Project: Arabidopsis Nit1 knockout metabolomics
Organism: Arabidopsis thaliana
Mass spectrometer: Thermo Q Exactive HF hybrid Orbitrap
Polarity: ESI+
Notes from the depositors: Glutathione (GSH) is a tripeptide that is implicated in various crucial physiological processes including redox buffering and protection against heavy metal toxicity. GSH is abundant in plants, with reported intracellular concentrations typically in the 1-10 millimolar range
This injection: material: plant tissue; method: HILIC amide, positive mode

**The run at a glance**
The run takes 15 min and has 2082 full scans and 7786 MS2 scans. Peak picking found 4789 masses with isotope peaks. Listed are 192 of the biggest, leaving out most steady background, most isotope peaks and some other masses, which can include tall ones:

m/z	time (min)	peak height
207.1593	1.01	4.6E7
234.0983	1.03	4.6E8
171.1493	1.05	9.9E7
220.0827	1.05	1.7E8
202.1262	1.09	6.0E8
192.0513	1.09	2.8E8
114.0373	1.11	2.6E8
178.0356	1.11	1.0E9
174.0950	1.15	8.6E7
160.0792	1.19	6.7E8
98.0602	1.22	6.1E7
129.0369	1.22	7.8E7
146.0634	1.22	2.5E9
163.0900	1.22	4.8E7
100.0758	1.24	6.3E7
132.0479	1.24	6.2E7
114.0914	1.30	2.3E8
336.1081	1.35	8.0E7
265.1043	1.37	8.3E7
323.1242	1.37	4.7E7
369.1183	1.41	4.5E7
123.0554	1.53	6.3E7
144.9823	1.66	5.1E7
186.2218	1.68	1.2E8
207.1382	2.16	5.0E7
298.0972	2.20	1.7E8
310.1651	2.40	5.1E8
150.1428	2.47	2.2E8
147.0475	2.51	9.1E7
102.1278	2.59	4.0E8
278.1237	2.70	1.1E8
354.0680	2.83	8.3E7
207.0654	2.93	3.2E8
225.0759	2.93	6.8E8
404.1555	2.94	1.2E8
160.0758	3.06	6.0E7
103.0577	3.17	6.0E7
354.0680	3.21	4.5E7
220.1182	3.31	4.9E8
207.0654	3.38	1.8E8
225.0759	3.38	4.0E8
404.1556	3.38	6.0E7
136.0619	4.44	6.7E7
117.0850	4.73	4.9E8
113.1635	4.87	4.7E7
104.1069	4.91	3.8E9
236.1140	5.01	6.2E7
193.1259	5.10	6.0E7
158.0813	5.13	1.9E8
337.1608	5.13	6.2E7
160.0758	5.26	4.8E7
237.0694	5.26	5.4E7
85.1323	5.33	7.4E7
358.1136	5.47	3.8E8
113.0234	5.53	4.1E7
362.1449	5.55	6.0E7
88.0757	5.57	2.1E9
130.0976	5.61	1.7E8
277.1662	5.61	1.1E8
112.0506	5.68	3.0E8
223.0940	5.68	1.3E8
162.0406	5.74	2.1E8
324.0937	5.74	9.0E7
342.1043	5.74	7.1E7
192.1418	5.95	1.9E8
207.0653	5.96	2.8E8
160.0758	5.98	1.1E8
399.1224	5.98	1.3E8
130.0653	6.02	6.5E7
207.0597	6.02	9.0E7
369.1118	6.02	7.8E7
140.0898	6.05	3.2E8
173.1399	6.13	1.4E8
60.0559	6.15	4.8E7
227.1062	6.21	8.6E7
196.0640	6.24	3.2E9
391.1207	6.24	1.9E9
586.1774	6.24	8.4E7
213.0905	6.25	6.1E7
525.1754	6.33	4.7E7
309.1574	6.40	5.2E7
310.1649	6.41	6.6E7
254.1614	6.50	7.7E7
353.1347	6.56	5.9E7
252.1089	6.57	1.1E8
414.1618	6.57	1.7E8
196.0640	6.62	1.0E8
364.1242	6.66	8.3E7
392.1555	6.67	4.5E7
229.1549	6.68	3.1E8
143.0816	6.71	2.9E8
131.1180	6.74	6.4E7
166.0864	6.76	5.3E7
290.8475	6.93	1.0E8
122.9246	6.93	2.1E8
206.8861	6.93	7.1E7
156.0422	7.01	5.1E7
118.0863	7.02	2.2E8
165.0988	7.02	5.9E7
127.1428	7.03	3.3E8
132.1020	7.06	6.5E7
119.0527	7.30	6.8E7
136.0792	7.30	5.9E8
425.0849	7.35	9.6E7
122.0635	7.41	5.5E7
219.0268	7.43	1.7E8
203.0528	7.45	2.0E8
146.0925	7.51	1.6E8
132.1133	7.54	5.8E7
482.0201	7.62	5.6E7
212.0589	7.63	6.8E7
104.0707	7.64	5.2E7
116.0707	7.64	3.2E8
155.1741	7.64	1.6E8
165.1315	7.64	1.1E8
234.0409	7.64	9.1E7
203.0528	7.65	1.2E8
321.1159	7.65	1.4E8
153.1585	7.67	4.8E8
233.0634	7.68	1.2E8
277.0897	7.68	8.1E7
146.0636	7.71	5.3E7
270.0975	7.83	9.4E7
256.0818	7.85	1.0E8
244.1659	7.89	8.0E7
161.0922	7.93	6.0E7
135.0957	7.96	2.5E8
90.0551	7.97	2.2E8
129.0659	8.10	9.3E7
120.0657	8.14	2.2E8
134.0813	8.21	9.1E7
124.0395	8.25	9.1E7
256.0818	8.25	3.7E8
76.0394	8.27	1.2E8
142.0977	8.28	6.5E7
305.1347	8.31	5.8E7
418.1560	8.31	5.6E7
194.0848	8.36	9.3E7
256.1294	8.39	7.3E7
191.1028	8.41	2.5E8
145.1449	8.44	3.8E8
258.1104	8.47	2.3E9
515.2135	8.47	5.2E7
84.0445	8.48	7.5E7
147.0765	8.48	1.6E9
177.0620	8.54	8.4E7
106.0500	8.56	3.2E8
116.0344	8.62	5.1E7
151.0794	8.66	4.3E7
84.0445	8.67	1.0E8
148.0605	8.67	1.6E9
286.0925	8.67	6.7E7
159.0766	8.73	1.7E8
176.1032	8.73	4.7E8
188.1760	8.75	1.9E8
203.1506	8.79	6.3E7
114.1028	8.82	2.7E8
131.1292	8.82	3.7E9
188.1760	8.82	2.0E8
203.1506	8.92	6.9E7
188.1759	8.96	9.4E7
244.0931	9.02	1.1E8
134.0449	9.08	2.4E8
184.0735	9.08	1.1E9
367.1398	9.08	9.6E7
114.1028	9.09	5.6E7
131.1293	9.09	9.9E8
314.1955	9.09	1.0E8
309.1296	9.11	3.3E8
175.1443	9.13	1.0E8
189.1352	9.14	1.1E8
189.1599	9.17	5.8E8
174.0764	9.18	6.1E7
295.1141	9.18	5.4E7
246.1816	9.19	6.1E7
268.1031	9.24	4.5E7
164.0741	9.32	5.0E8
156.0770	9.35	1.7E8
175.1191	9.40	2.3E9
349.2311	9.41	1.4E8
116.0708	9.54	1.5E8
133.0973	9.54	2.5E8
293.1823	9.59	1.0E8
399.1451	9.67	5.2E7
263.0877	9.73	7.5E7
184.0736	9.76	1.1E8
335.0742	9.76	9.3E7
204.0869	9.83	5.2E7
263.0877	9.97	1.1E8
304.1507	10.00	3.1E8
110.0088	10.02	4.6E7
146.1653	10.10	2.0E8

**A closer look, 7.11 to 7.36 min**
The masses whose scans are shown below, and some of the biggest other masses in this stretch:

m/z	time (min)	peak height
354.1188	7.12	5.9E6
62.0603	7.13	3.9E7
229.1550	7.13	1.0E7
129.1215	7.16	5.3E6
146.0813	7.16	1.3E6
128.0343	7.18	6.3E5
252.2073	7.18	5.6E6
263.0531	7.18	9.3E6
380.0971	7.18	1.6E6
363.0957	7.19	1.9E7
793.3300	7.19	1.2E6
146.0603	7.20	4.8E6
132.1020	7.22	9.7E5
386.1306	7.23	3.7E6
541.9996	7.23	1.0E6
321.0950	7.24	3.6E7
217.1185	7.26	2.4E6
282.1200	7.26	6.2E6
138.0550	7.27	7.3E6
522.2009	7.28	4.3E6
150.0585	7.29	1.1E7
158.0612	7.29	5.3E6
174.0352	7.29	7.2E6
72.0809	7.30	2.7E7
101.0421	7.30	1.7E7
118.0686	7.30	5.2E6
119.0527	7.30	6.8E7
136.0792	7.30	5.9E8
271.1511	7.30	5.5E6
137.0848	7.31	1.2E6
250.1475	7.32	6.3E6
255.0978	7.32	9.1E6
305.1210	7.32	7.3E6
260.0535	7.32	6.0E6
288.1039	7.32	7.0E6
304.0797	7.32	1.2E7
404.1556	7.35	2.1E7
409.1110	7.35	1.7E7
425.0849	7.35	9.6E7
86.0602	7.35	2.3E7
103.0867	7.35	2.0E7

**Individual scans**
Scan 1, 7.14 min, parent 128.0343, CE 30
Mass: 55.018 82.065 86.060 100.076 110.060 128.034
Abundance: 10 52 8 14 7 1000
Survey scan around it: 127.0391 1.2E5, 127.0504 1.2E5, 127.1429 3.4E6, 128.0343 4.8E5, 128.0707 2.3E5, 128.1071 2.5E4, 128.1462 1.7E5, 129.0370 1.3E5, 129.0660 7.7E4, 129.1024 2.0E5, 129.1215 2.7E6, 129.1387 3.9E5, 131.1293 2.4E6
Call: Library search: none. No formula scored well. By mass alone: 55.018 C3H3O+.

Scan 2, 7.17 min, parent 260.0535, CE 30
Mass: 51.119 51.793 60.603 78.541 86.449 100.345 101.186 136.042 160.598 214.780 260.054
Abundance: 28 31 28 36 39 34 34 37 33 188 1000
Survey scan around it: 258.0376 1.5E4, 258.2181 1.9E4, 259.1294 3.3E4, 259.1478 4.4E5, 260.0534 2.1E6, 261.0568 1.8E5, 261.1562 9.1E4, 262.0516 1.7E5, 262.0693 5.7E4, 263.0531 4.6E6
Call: Tentative composition C11H11NNaO5+. This ion alone may not settle the call.

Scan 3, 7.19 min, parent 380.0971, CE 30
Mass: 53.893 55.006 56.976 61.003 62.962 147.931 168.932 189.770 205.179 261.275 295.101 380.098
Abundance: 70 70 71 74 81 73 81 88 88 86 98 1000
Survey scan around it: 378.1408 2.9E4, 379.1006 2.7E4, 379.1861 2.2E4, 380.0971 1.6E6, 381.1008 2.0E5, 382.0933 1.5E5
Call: Tentative composition C13H19KN5O6+. This ion alone may not settle the call.

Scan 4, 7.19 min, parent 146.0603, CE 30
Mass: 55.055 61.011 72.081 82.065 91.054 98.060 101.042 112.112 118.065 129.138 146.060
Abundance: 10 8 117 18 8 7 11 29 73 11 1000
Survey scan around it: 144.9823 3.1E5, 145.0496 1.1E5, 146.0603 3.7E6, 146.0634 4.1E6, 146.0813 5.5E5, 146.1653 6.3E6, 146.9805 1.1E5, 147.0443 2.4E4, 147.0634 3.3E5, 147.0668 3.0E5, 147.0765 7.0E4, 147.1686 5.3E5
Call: Tentative composition C9H8NO+. The spectrum may be mixed.

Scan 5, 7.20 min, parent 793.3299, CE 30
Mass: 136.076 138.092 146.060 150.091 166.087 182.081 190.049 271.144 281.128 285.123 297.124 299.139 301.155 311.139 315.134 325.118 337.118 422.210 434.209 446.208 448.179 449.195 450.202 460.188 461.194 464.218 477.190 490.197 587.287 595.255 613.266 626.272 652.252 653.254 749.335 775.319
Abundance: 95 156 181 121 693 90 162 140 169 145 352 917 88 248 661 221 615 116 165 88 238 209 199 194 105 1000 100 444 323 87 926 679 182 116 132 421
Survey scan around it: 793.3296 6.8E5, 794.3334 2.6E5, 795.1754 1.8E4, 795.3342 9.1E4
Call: [M+H]+ of C40H48N4O13; a weak lead is Bn-NCC-2, C=CC1=C(C)C(Cc2[nH]c(C3c4[nH]c(Cc5[nH]c(C=O)c(C)c5CCOC5OC(CO)C(O)C(O)C5O)c(C)c4C(=O)C3C(=O)O)c(CCC(=O)O)c2C)NC1=O or something close to it. Likely class: Tetrapyrroles and derivatives.
Ranked candidates for C40H48N4O13 [M+H]+: Bn-NCC-2, C=CC1=C(C)C(Cc2[nH]c(C3c4[nH]c(Cc5[nH]c(C=O)c(C)c5CCOC5OC(CO)C(O)C(O)C5O)c(C)c4C(=O)C3C(=O)O)c(CCC(=O)O)c2C)NC1=O 33%; C=CC1=C(C)C(Cc2[nH]c(C3c4[nH]c(Cc5[nH]c(C=O)c(C)c5CCO)c(C)c4C(=O)C3C(=O)O)c(CCC(=O)OC3OC(CO)C(O)C(O)C3O)c2C)NC1=O (in silico) 3%; not listed 64%
Assigned peaks: 775.319 C40H47N4O12+ (loss of H2O); 652.252 C33H38N3O11+; 626.272 C32H40N3O10+; 613.266 C34H37N4O7+; 490.197 C27H28N3O6+; 477.190 C26H27N3O6+•; 464.218 C26H30N3O5+; 461.194 C26H27N3O5+•; 460.188 C26H26N3O5+; 450.202 C25H28N3O5+; 446.208 C26H28N3O4+; 337.118 C19H17N2O4+; 325.118 C18H17N2O4+; 315.134 C17H19N2O4+; 311.139 C18H19N2O3+; 301.155 C17H21N2O3+; 299.139 C17H19N2O3+; 297.124 C17H17N2O3+; 285.123 C16H17N2O3+; 281.128 C17H17N2O2+; 271.144 C16H19N2O2+; 190.049 C10H8NO3+; 182.081 C9H12NO3+; 166.087 C9H12NO2+; 150.091 C9H12NO+; 146.060 C9H8NO+; 138.092 C8H12NO+; 136.076 C8H10NO+

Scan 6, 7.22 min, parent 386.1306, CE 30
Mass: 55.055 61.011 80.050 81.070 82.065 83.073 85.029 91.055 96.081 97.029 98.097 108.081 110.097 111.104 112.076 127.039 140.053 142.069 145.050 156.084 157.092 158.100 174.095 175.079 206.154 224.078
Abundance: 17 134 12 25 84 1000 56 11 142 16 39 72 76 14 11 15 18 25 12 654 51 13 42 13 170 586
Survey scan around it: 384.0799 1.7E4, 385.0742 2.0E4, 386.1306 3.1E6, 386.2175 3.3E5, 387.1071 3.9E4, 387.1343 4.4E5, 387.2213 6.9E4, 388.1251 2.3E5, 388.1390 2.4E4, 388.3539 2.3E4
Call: Likely formula C14H27NO7S2 ([M+H]+, ion C14H28NO7S2+). Likely class: Organooxygen compounds.
Ranked candidates for C14H27NO7S2 [M+H]+: CS(=O)CCCCCCC(=NO)SC1OC(CO)C(O)C(O)C1O 16%; CSCCCCCCC(=NO)S(=O)C1OC(CO)C(O)C(O)C1O (in silico) 4%; not listed 80%
Assigned peaks: 224.078 C8H18NO2S2+; 206.154 C13H20NO+; 174.095 C8H16NOS+; 156.084 C8H14NS+; 110.097 C7H12N+; 108.081 C7H10N+; 96.081 C6H10N+; 85.029 C4H5O2+; 82.065 C5H8N+; 61.011 C2H5S+

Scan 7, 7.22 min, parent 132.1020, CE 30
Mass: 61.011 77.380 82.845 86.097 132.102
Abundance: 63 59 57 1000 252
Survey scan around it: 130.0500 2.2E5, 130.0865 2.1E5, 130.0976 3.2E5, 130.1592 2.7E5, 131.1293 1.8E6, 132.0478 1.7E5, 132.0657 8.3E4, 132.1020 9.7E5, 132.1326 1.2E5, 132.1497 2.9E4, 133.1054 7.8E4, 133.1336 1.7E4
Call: Likely formula C6H13NO2 ([M+H]+, ion C6H14NO2+). Likely class: Carboxylic acids and derivatives. A better scan would help confirm this.
Ranked candidates for C6H13NO2 [M+H]+: Leucine, CC(C)CC(N)C(=O)O 27%; Isoleucine, CCC(C)C(N)C(=O)O 3%; not listed 70%
Assigned peaks: 132.102 precursor; 86.097 C5H12N+ (loss of CH2O2)

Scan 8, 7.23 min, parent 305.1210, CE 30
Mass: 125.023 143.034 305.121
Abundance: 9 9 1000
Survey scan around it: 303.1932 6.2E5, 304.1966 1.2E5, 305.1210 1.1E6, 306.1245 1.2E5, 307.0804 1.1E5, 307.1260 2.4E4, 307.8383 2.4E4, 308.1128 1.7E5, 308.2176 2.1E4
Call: Likely formula C11H22O8 ([M+Na]+, ion C11H22NaO8+). This ion alone may not settle the call.
Assigned peaks: 305.121 precursor; 143.034 C6H7O4+; 125.023 C6H5O3+

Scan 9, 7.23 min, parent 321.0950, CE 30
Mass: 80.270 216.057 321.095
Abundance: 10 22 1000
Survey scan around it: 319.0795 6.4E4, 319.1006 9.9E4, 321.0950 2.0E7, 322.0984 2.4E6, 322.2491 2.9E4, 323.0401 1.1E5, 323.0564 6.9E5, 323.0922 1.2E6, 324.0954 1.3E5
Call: Tentative composition C11H22KO8+. This ion alone may not settle the call.

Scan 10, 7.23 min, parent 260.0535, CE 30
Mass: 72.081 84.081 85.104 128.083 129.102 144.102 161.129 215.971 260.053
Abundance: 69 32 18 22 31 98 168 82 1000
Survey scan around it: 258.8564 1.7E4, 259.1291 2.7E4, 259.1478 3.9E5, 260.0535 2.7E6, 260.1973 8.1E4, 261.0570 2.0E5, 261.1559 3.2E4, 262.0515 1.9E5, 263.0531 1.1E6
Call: Tentative composition C6H15NO8P+. A better scan would help confirm this.

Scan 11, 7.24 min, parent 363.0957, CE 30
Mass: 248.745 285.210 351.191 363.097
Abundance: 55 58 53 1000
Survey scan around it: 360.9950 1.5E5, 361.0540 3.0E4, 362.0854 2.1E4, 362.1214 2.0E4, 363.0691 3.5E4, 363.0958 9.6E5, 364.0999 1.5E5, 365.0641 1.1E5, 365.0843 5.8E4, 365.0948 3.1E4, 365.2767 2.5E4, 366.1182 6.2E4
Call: Tentative composition C15H20KN2O6+. This ion alone may not settle the call.

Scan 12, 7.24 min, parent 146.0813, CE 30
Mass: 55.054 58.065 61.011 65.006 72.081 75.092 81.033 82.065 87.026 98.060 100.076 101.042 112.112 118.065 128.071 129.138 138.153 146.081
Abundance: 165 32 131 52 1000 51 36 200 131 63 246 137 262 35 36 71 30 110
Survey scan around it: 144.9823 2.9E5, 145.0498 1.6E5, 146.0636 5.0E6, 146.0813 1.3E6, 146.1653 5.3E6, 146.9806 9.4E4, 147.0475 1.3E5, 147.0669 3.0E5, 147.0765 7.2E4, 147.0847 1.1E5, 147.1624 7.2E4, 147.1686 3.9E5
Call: Likely formula C6H11NO3 ([M+H]+, ion C6H12NO3+). Likely class: Carboxylic acids and derivatives. The spectrum may be mixed.
Assigned peaks: 146.081 precursor; 100.076 C5H10NO+ (loss of CH2O2); 98.060 C5H8NO+ (loss of CH4O2); 82.065 C5H8N+ (loss of CH2O2 + H2O); 72.081 C4H10N+ (loss of C2H2O3); 55.054 C4H7+ (loss of C2H5NO3)

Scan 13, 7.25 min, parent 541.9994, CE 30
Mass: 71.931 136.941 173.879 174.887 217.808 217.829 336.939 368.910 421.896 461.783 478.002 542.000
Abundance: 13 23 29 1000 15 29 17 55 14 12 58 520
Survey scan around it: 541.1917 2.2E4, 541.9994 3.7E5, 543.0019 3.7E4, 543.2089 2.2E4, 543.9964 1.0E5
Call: Likely inorganic or metal-containing ion.

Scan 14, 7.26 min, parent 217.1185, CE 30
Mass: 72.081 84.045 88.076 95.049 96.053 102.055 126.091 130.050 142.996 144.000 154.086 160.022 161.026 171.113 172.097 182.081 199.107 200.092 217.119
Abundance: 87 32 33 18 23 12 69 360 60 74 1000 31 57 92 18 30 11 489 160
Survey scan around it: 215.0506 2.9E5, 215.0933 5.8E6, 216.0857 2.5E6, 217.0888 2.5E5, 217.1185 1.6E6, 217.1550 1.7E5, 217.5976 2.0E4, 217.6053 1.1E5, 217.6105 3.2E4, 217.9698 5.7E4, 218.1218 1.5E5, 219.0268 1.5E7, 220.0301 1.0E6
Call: Likely formula C9H16N2O4 ([M+H]+, ion C9H17N2O4+). Likely class: Carboxylic acids and derivatives.
Ranked candidates for C9H16N2O4 [M+H]+: CC(=O)C(C)NC(CCC(N)=O)C(=O)O (in silico) 8%; 5-amino-5-oxo-2-(1-oxobutan-2-ylamino)pentanoic acid, CCC(C=O)NC(CCC(N)=O)C(=O)O 7%; 5-amino-2-morpholin-4-yl-5-oxopentanoic acid, NC(=O)CCC(C(=O)O)N1CCOCC1 4%; butyrylglutamine, CCCC(=O)NC(CCC(N)=O)C(=O)O 4%; not listed 77%
Assigned peaks: 217.119 precursor; 200.092 C9H14NO4+ (loss of NH3); 171.113 C8H15N2O2+ (loss of CH2O2); 154.086 C8H12NO2+ (loss of CH5NO2); 130.050 C5H8NO3+ (loss of C4H9NO); 126.091 C7H12NO+ (loss of C2H5NO3); 72.081 C4H10N+

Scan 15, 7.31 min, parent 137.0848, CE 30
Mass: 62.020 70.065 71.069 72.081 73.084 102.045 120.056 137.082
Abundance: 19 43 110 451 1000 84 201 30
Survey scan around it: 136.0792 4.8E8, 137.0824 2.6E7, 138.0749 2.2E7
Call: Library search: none. No formula scored well. By mass alone: 72.081 C4H10N+.

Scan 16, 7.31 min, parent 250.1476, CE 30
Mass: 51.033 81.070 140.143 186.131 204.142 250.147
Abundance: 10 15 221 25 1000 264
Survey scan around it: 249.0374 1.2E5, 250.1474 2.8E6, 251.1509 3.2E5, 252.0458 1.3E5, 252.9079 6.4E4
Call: [M+H]+ of C11H23NO3S; best candidate, uncertain: (9-amino-9-carboxynonyl)-methyl-oxidosulfanium, C[S+]([O-])CCCCCCCCC(N)C(=O)O. Likely class: Carboxylic acids and derivatives.
Ranked candidates for C11H23NO3S [M+H]+: (9-amino-9-carboxynonyl)-methyl-oxidosulfanium, C[S+]([O-])CCCCCCCCC(N)C(=O)O 51%; N-hydroxyhexahomomethionine, CSCCCCCCCCC(NO)C(=O)O 3%; not listed 46%
Assigned peaks: 250.147 precursor; 204.142 C10H22NOS+ (loss of CH2O2); 140.143 C9H18N+

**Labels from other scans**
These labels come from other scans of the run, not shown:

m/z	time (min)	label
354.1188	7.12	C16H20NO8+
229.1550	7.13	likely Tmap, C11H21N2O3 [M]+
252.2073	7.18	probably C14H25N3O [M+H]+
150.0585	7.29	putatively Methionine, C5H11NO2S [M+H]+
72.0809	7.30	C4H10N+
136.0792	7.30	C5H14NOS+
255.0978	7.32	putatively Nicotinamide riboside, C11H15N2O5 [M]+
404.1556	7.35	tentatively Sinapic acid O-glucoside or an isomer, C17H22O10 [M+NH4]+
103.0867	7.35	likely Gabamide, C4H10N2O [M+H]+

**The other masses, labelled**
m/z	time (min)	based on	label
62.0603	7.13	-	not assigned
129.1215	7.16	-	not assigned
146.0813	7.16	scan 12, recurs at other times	probably C6H11NO3 [M+H]+ (the spectrum may be mixed) (perhaps background, or a peak's tail)
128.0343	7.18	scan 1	not assigned
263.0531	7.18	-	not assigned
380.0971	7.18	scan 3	tentatively C13H19KN5O6+
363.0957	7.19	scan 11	tentatively C15H20KN2O6+
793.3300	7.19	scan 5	tentatively Bn-NCC-2 or an isomer, C40H48N4O13 [M+H]+
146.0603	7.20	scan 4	tentatively C9H8NO+ (the spectrum may be mixed)
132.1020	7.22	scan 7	probably C6H13NO2 [M+H]+
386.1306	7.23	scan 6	probably C14H27NO7S2 [M+H]+
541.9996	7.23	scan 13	probably an inorganic or metal-containing ion
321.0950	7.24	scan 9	tentatively C11H22KO8+
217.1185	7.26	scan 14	probably C9H16N2O4 [M+H]+
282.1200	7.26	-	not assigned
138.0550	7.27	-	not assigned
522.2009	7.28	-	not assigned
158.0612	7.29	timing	probably [M+Na]+ of the molecule that gives 136.0792 (C5H13NOS)
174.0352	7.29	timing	probably [M+K]+ of the molecule that gives 136.0792 (C5H13NOS)
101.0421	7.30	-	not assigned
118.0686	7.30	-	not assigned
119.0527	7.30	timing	probably [M+H-NH3]+ of the molecule that gives 136.0792 (C5H13NOS)
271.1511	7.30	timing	probably [2M+H]+ of the molecule that gives 136.0792 (C5H13NOS)
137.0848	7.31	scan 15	not assigned
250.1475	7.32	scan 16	tentatively (9-amino-9-carboxynonyl)-methyl-oxidosulfanium, C11H23NO3S [M+H]+
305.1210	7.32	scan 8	probably C11H22O8 [M+Na]+
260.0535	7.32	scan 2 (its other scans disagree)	tentatively C11H11NNaO5+
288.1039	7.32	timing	probably [M+K]+ of the molecule that gives 250.1475 (C11H23NO3S)
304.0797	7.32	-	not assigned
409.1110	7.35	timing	probably [M+Na]+ of the molecule that gives 404.1556 (tentatively Sinapic acid O-glucoside or an isomer)
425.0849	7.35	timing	probably [M+K]+ of the molecule that gives 404.1556 (tentatively Sinapic acid O-glucoside or an isomer)
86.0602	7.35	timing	probably [M+H-NH3]+ of the molecule that gives 103.0867 (likely Gabamide)

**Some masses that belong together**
- At 7.30 min, 5 masses probably come from one molecule, C5H13NOS: 136.0792 [M+H]+, 158.0612 [M+Na]+, 174.0352 [M+K]+, 271.1511 [2M+H]+ and 119.0527 [M+H-NH3]+.
- At 7.32 min, 2 masses probably come from one molecule, tentatively (9-amino-9-carboxynonyl)-methyl-oxidosulfanium (C11H23NO3S): 250.1475 [M+H]+ and 288.1039 [M+K]+.
- At 7.35 min, 3 masses probably come from one molecule, tentatively Sinapic acid O-glucoside or an isomer (C17H22O10): 404.1556 [M+NH4]+, 409.1110 [M+Na]+ and 425.0849 [M+K]+.
- At 7.35 min, 2 masses probably come from one molecule, likely Gabamide (C4H10N2O): 103.0867 [M+H]+ and 86.0602 [M+H-NH3]+.